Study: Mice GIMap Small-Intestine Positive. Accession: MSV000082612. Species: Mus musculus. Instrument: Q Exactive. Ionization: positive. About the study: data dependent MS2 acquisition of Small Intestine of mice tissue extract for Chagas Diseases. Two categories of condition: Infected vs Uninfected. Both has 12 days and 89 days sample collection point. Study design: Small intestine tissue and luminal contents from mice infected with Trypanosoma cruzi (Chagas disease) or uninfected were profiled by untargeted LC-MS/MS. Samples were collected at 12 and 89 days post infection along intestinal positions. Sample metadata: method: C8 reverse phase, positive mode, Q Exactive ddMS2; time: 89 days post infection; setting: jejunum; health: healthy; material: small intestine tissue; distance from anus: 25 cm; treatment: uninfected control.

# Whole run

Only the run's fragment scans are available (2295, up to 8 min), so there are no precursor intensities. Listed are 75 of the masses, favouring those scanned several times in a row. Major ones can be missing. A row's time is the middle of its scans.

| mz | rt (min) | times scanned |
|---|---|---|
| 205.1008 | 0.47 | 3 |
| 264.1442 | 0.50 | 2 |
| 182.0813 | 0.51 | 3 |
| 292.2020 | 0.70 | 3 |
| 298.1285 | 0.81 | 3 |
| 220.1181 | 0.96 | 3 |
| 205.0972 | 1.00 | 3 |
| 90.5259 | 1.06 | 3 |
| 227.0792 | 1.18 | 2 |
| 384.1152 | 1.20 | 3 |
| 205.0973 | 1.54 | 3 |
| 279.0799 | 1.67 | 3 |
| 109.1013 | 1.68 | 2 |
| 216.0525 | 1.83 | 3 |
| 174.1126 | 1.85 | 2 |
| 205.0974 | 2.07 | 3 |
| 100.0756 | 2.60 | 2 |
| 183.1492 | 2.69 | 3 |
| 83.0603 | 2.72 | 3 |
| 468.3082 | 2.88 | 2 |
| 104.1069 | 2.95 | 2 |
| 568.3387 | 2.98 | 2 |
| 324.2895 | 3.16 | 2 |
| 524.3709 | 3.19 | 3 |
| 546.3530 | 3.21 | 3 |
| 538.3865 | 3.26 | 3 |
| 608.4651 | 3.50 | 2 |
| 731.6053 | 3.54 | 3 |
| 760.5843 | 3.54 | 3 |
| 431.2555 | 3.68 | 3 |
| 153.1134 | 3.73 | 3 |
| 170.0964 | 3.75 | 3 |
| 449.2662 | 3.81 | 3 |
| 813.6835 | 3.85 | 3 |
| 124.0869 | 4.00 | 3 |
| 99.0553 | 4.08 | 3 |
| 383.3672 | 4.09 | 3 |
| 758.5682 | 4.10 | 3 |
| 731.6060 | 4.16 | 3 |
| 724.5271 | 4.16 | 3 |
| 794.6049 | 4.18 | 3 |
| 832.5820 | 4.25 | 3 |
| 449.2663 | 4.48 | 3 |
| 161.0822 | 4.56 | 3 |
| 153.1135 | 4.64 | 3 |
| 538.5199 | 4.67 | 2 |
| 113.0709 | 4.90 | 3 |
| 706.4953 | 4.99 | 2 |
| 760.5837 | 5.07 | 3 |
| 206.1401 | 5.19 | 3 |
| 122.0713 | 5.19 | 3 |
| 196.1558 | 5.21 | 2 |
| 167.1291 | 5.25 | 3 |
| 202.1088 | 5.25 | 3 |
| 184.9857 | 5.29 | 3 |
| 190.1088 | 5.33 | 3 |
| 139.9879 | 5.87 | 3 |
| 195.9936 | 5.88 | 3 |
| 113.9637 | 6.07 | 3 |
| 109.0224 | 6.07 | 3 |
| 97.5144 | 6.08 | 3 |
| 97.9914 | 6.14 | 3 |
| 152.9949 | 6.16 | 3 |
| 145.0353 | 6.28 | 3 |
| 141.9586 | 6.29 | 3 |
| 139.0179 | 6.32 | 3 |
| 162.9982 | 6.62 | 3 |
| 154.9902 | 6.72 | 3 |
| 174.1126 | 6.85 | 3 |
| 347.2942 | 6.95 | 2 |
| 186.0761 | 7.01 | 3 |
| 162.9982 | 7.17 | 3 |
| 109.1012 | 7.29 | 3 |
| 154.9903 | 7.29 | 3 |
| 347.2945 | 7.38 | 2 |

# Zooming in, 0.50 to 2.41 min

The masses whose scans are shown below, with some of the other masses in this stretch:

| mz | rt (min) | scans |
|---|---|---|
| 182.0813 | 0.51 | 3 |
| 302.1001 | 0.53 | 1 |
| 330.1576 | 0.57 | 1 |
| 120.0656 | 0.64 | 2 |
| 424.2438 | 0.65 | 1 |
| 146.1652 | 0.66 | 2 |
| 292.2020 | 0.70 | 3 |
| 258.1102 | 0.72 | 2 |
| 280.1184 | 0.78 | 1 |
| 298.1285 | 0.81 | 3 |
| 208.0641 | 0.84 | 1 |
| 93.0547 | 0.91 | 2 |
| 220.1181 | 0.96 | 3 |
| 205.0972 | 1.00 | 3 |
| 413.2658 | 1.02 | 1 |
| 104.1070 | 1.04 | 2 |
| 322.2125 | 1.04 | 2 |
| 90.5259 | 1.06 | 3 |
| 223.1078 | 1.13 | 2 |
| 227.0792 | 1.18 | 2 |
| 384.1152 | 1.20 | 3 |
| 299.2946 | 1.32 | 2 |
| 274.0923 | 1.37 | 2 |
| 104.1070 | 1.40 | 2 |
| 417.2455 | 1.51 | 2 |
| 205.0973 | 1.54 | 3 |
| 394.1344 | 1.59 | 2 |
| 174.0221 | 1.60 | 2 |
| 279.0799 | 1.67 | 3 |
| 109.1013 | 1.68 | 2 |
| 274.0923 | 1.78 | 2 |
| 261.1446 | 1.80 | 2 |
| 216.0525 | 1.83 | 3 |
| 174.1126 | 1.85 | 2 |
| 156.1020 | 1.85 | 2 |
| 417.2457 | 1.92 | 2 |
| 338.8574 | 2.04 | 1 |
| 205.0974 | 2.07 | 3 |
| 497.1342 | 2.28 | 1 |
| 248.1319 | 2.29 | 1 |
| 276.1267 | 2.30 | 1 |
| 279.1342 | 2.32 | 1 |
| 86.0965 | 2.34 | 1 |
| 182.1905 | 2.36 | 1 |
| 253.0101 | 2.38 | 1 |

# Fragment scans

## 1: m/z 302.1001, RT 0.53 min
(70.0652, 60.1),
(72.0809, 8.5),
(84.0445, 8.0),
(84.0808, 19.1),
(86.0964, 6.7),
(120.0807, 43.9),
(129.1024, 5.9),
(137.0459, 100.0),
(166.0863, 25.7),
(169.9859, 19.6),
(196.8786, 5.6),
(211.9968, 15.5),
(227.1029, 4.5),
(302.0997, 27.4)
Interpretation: Ion formula probably C11H21KNO6+. This ion alone may not settle the call. Confidence 0.67.
Peak assignments:
302.0997 C11H21KNO6+ (precursor)
169.9859 C4H5KNO4+
166.0863 C9H12NO2+
120.0807 C8H10N+
86.0964 C5H12N+
84.0808 C5H10N+
84.0445 C4H6NO+
72.0809 C4H10N+
70.0652 C4H8N+

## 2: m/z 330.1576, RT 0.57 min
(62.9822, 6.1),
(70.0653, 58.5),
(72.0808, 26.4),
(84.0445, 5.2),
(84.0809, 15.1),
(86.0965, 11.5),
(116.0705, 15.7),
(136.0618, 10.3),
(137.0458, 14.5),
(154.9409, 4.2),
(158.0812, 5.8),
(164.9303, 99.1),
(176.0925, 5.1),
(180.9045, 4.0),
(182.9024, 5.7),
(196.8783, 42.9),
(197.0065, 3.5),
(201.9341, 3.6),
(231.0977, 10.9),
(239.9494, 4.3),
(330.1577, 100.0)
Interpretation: Fragments with one fitting formula: 158.0812 C7H12NO3+, 137.0458 C5H5N4O+, 136.0618 C5H6N5+, 116.0705 C5H10NO2+, 86.0965 C5H12N+, 84.0809 C5H10N+, 84.0445 C4H6NO+, 72.0808 C4H10N+, 70.0653 C4H8N+. Often a marker: 84.0809 (lysine or pipecolate immonium), 70.0653 (proline immonium); isomers are possible.

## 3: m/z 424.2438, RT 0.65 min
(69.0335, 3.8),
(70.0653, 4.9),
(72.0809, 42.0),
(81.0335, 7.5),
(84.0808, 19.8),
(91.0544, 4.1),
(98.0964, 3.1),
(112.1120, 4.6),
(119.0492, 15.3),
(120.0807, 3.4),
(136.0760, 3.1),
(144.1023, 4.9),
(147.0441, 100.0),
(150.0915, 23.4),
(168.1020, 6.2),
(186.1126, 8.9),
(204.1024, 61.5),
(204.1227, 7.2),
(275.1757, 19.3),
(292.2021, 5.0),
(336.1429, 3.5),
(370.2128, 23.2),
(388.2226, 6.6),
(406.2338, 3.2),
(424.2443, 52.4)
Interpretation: Likely formula C21H33N3O6 ([M+H]+, ion C21H34N3O6+). Confidence 0.77.
Peak assignments:
424.2443 C21H34N3O6+ (precursor)
388.2226 C21H30N3O4+
370.2128 C21H28N3O3+
292.2021 C16H26N3O2+
275.1757 C16H23N2O2+
204.1227 C9H18NO4+
204.1024 C12H14NO2+
186.1126 C9H16NO3+
168.1020 C9H14NO2+
150.0915 C9H12NO+
147.0441 C9H7O2+
144.1023 C7H14NO2+
119.0492 C8H7O+
112.1120 C7H14N+
91.0544 C7H7+
84.0808 C5H10N+
81.0335 C5H5O+
72.0809 C4H10N+
70.0653 C4H8N+

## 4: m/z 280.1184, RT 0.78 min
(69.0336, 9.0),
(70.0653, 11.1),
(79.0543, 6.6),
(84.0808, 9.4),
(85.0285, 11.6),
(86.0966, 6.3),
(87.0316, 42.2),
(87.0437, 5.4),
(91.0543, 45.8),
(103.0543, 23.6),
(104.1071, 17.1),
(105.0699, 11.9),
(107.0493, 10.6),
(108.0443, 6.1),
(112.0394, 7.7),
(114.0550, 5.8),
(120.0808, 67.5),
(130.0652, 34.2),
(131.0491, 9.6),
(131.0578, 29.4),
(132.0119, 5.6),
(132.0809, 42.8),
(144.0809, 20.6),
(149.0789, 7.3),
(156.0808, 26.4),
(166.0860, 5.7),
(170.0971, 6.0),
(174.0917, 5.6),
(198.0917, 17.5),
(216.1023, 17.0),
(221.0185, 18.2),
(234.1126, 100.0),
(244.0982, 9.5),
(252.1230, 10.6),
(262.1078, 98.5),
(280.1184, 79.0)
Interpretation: Likely metal adduct ion. Confidence 0.55.

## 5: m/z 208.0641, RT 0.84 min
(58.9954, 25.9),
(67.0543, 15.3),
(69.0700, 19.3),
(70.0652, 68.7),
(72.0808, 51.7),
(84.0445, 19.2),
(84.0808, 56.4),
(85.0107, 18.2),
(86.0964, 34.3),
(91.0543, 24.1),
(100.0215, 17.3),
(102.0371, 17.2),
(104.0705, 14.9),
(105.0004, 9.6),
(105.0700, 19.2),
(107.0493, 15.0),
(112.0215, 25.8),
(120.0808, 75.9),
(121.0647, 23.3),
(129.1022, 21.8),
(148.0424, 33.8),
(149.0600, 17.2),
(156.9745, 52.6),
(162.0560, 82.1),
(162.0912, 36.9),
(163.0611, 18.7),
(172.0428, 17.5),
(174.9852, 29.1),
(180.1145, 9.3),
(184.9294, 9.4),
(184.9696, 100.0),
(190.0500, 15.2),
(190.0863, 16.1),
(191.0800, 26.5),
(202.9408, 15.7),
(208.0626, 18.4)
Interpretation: Ion formula probably C7H14NO4S+. This spectrum alone may not be enough to confirm it.

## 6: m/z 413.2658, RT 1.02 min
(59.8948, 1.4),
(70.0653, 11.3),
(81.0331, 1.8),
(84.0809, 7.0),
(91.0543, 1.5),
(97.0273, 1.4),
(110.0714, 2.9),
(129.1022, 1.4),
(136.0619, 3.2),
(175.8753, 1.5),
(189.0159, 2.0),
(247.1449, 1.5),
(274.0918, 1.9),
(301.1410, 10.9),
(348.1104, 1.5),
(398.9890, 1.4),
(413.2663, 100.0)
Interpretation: Fragments with one fitting formula: 136.0619 C5H6N5+, 129.1022 C6H13N2O+, 110.0714 C5H8N3+, 91.0543 C7H7+, 84.0809 C5H10N+, 70.0653 C4H8N+. Often a marker: 136.0619 (protonated adenine), 110.0714 (histidine immonium), 84.0809 (lysine or pipecolate immonium); isomers are possible. Ranked ion formulas (unconfirmed): C22H33N6O2+ 0.18.

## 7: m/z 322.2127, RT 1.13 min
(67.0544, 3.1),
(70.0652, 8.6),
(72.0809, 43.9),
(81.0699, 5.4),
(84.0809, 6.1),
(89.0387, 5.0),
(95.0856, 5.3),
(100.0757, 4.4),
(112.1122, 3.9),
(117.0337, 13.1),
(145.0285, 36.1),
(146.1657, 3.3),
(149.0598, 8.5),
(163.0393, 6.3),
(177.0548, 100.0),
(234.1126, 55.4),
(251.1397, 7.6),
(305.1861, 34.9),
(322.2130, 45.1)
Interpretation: Likely formula C17H27N3O3 ([M+H]+, ion C17H28N3O3+). Confidence 0.98.
Structure candidates for C17H27N3O3 [M+H]+, most likely first:
0.18 COc1cc(C=CC(=O)NCCCNCCCCN)ccc1O (in silico)
0.16 COc1cc(C=CC(=O)NCCCCNCCCN)ccc1O
0.66 something else
Peak assignments:
322.2130 C17H28N3O3+ (precursor)
305.1861 C17H25N2O3+
251.1397 C13H19N2O3+
234.1126 C13H16NO3+
177.0548 C10H9O3+
163.0393 C9H7O3+
149.0598 C9H9O2+
145.0285 C9H5O2+
117.0337 C8H5O+
100.0757 C5H10NO+
95.0856 C7H11+
89.0387 C7H5+
84.0809 C5H10N+
81.0699 C6H9+
72.0809 C4H10N+
70.0652 C4H8N+

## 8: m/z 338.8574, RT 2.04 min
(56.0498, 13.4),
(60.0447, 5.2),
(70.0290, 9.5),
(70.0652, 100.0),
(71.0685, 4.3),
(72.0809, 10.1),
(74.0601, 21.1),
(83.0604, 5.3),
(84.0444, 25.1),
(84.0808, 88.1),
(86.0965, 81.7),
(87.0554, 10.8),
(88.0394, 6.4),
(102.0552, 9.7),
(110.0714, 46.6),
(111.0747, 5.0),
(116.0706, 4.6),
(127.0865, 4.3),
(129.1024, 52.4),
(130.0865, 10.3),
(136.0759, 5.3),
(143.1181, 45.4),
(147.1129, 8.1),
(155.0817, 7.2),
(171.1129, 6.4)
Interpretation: Fragments with one fitting formula: 136.0759 C8H10NO+, 130.0865 C6H12NO2+, 129.1024 C6H13N2O+, 110.0714 C5H8N3+, 102.0552 C4H8NO2+, 88.0394 C3H6NO2+, 87.0554 C3H7N2O+, 86.0965 C5H12N+, 84.0808 C5H10N+, 84.0444 C4H6NO+, 83.0604 C4H7N2+, 74.0601 C3H8NO+, 72.0809 C4H10N+, 70.0652 C4H8N+, 70.0290 C3H4NO+, 60.0447 C2H6NO+, 56.0498 C3H6N+. Often a marker: 110.0714 (histidine immonium), 86.0965 (leucine or isoleucine immonium), 84.0808 (lysine or pipecolate immonium); isomers are possible.

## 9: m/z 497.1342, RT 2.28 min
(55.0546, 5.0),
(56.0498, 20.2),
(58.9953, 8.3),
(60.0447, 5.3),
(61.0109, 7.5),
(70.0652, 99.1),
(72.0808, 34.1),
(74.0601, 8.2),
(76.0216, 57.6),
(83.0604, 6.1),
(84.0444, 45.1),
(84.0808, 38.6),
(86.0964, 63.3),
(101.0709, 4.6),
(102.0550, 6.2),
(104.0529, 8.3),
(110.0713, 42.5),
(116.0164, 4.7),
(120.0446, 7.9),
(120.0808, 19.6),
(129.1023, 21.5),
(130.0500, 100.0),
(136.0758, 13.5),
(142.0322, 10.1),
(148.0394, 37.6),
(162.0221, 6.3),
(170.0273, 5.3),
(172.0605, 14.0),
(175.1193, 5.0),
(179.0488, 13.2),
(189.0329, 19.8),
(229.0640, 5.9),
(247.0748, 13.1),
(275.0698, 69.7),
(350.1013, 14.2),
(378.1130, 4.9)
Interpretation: Likely formula C20H24N4O9S ([M+H]+, ion C20H25N4O9S+). Confidence 0.82.
Structure candidates for C20H24N4O9S [M+H]+, most likely first:
0.17 CC(=O)NC(CCC(=O)NC(CSC(=O)c1ccccc1NC=O)C(=O)NCC(=O)O)C(=O)O (in silico)
0.83 something else
Peak assignments:
378.1130 C17H20N3O5S+
350.1013 C12H20N3O7S+
175.1193 C6H15N4O2+
172.0605 C7H10NO4+
170.0273 C7H8NO2S+
162.0221 C5H8NO3S+
148.0394 C8H6NO2+
142.0322 C6H8NOS+
136.0758 C8H10NO+
130.0500 C5H8NO3+
129.1023 C6H13N2O+
120.0808 C8H10N+
120.0446 C7H6NO+
116.0164 C4H6NOS+
110.0713 C5H8N3+
104.0529 C4H10NS+
102.0550 C4H8NO2+
101.0709 C4H9N2O+
86.0964 C5H12N+
84.0808 C5H10N+
84.0444 C4H6NO+
83.0604 C4H7N2+
76.0216 C2H6NS+
74.0601 C3H8NO+
72.0808 C4H10N+
70.0652 C4H8N+
61.0109 C2H5S+
60.0447 C2H6NO+
58.9953 C2H3S+
56.0498 C3H6N+
55.0546 C4H7+

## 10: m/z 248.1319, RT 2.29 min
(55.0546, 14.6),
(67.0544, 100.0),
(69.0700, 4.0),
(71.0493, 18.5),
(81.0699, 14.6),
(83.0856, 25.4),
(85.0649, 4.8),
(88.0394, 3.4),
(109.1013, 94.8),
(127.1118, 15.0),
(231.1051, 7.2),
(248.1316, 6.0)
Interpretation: Ion formula probably C11H22NO3S+. Confidence 0.85. Likely class: Carboxylic acids and derivatives.
Peak assignments:
248.1316 C11H22NO3S+ (precursor)
231.1051 C11H19O3S+
127.1118 C8H15O+
109.1013 C8H13+
85.0649 C5H9O+
83.0856 C6H11+
81.0699 C6H9+
71.0493 C4H7O+
67.0544 C5H7+
55.0546 C4H7+

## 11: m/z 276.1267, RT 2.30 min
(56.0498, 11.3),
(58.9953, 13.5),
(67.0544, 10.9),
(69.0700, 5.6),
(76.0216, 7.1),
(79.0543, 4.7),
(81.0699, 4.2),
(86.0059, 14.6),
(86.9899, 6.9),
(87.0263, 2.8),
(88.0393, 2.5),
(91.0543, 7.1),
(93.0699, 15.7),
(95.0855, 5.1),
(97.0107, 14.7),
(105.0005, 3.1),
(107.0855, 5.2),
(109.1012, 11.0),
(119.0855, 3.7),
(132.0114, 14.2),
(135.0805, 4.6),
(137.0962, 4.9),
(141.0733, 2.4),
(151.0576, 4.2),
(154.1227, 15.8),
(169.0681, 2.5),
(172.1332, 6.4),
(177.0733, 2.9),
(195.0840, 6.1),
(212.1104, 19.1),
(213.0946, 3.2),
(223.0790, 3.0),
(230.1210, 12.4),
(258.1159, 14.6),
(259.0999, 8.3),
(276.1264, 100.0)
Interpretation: Tentatively 2-(7-carboxyheptyl)-1,3-thiazolidine-4-carboxylic acid, O=C(O)CCCCCCCC1NC(C(=O)O)CS1 (C12H21NO4S, [M+H]+). Confidence 0.68. Likely class: Carboxylic acids and derivatives.
Structure candidates for C12H21NO4S [M+H]+, most likely first:
0.68 2-(7-carboxyheptyl)-1,3-thiazolidine-4-carboxylic acid, O=C(O)CCCCCCCC1NC(C(=O)O)CS1
0.32 something else
Peak assignments:
276.1264 C12H22NO4S+ (precursor)
259.0999 C12H19O4S+
258.1159 C12H20NO3S+
230.1210 C11H20NO2S+
223.0790 C12H15O2S+
213.0946 C11H17O2S+
212.1104 C11H18NOS+
195.0840 C11H15OS+
177.0733 C11H13S+
172.1332 C9H18NO2+
169.0681 C9H13OS+
154.1227 C9H16NO+
151.0576 C9H11S+
141.0733 C8H13S+
137.0962 C9H13O+
135.0805 C9H11O+
132.0114 C4H6NO2S+
119.0855 C9H11+
109.1012 C8H13+
107.0855 C8H11+
105.0005 C3H5O2S+
97.0107 C5H5S+
95.0855 C7H11+
93.0699 C7H9+
91.0543 C7H7+
88.0393 C3H6NO2+
87.0263 C4H7S+
86.9899 C3H3OS+
86.0059 C3H4NS+
81.0699 C6H9+
79.0543 C6H7+
76.0216 C2H6NS+
69.0700 C5H9+
67.0544 C5H7+
58.9953 C2H3S+
56.0498 C3H6N+

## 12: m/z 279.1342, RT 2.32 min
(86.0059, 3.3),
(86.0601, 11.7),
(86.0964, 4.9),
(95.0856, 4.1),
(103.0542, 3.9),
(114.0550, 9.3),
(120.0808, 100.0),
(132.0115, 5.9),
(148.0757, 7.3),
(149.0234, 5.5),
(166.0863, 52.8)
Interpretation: [M+H]+ of C14H18N2O4; probably 2-(2-acetamidopropanoylamino)-3-phenylpropanoic acid, CC(=O)NC(C)C(=O)NC(Cc1ccccc1)C(=O)O or a near isomer. Confidence 0.73. Likely class: Carboxylic acids and derivatives.
Peak assignments:
166.0863 C9H12NO2+
149.0234 C8H5O3+
148.0757 C9H10NO+
120.0808 C8H10N+
114.0550 C5H8NO2+
95.0856 C7H11+
86.0964 C5H12N+
86.0601 C4H8NO+

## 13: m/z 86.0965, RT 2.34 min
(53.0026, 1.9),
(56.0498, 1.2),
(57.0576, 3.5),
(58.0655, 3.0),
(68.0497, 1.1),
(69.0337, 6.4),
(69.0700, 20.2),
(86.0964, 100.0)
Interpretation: Likely formula C5H11N ([M+H]+, ion C5H12N+). Confidence 0.80.
Structure candidates for C5H11N [M+H]+, most likely first:
0.05 pentan-2-imine, CCCC(C)=N
0.05 Piperidine, C1CCNCC1
0.90 something else
Peak assignments:
86.0964 C5H12N+ (precursor)
69.0700 C5H9+
58.0655 C3H8N+
56.0498 C3H6N+

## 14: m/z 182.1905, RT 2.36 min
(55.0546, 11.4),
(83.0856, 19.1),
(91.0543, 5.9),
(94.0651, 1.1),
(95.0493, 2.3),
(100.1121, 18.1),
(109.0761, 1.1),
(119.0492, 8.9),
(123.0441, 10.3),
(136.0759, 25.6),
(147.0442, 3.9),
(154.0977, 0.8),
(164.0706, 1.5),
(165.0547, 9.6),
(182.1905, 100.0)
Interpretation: The ion is C12H24N+.

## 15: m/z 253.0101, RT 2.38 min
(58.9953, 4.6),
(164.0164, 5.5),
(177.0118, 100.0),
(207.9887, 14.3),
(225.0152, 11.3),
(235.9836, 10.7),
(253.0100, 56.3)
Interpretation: Tentatively Oc1ccc2nc(C3=NC(O)CS3)sc2c1 (C10H8N2O2S2, [M+H]+). Confidence 0.63. Likely class: Benzothiazoles.
Structure candidates for C10H8N2O2S2 [M+H]+, most likely first:
0.63 Oc1ccc2nc(C3=NC(O)CS3)sc2c1
0.03 Oc1cccc2sc(C3=NC(O)CS3)nc12 (in silico)
0.34 something else
Peak assignments:
253.0100 C10H9N2O2S2+ (precursor)
235.9836 C10H6NO2S2+
225.0152 C9H9N2OS2+
207.9887 C9H6NOS2+
177.0118 C8H5N2OS+
164.0164 C8H6NOS+
58.9953 C2H3S+

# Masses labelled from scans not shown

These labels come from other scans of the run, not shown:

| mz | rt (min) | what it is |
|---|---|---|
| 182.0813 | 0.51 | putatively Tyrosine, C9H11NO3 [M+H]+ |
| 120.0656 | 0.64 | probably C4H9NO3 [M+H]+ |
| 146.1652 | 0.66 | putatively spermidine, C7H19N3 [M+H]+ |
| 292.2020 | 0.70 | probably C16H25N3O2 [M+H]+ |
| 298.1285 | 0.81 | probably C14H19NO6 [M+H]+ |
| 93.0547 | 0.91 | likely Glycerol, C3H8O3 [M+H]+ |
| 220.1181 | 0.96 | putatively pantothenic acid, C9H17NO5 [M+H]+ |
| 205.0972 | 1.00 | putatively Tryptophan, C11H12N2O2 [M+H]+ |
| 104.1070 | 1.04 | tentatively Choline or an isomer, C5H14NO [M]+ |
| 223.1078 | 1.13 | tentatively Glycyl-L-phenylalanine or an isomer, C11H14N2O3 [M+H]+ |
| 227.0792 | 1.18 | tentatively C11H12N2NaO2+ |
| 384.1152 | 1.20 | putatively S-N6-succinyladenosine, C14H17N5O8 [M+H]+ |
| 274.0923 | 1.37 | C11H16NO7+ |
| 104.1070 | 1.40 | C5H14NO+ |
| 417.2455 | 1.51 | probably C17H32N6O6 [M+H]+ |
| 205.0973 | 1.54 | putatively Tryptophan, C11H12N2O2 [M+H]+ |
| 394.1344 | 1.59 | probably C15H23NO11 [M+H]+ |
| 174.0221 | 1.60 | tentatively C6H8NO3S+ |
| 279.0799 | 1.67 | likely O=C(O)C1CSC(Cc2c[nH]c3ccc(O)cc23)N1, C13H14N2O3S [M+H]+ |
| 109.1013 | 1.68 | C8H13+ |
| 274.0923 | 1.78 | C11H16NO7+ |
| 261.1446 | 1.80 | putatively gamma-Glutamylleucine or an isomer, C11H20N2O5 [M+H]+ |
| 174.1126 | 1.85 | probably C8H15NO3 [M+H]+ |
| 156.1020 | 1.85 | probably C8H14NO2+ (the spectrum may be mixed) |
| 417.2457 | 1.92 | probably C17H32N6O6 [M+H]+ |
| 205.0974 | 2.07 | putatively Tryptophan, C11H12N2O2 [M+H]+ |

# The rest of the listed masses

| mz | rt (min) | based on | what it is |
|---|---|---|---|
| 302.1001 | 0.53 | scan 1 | tentatively C11H21KNO6+ |
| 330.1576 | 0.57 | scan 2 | unlabelled |
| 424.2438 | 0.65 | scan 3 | probably C21H33N3O6 [M+H]+ |
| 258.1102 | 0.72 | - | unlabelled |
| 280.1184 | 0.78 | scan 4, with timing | probably [M+H-H2O]+ of the molecule that gives 298.1285 (C14H19NO6) |
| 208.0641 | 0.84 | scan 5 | tentatively C7H14NO4S+ |
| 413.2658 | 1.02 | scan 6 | unlabelled |
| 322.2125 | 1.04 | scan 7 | probably C17H27N3O3 [M+H]+ |
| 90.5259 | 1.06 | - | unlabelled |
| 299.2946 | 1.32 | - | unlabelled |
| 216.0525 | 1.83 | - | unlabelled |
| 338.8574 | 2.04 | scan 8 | unlabelled |
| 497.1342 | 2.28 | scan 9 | probably C20H24N4O9S [M+H]+ |
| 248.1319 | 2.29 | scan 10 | tentatively C11H22NO3S+ |
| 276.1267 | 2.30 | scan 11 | tentatively 2-(7-carboxyheptyl)-1,3-thiazolidine-4-carboxylic acid, C12H21NO4S [M+H]+ |
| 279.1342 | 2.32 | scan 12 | likely 2-(2-acetamidopropanoylamino)-3-phenylpropanoic acid or an isomer, C14H18N2O4 [M+H]+ |
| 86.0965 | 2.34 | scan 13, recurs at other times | probably C5H11N [M+H]+ (perhaps background, or a peak's tail) |
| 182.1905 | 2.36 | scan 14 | probably C12H24N+ |
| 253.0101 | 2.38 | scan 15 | tentatively Oc1ccc2nc(C3=NC(O)CS3)sc2c1, C10H8N2O2S2 [M+H]+ |

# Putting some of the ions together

- At 0.81 min, 2 masses probably come from one molecule, C14H19NO6: 298.1285 [M+H]+ and 280.1184 [M+H-H2O]+.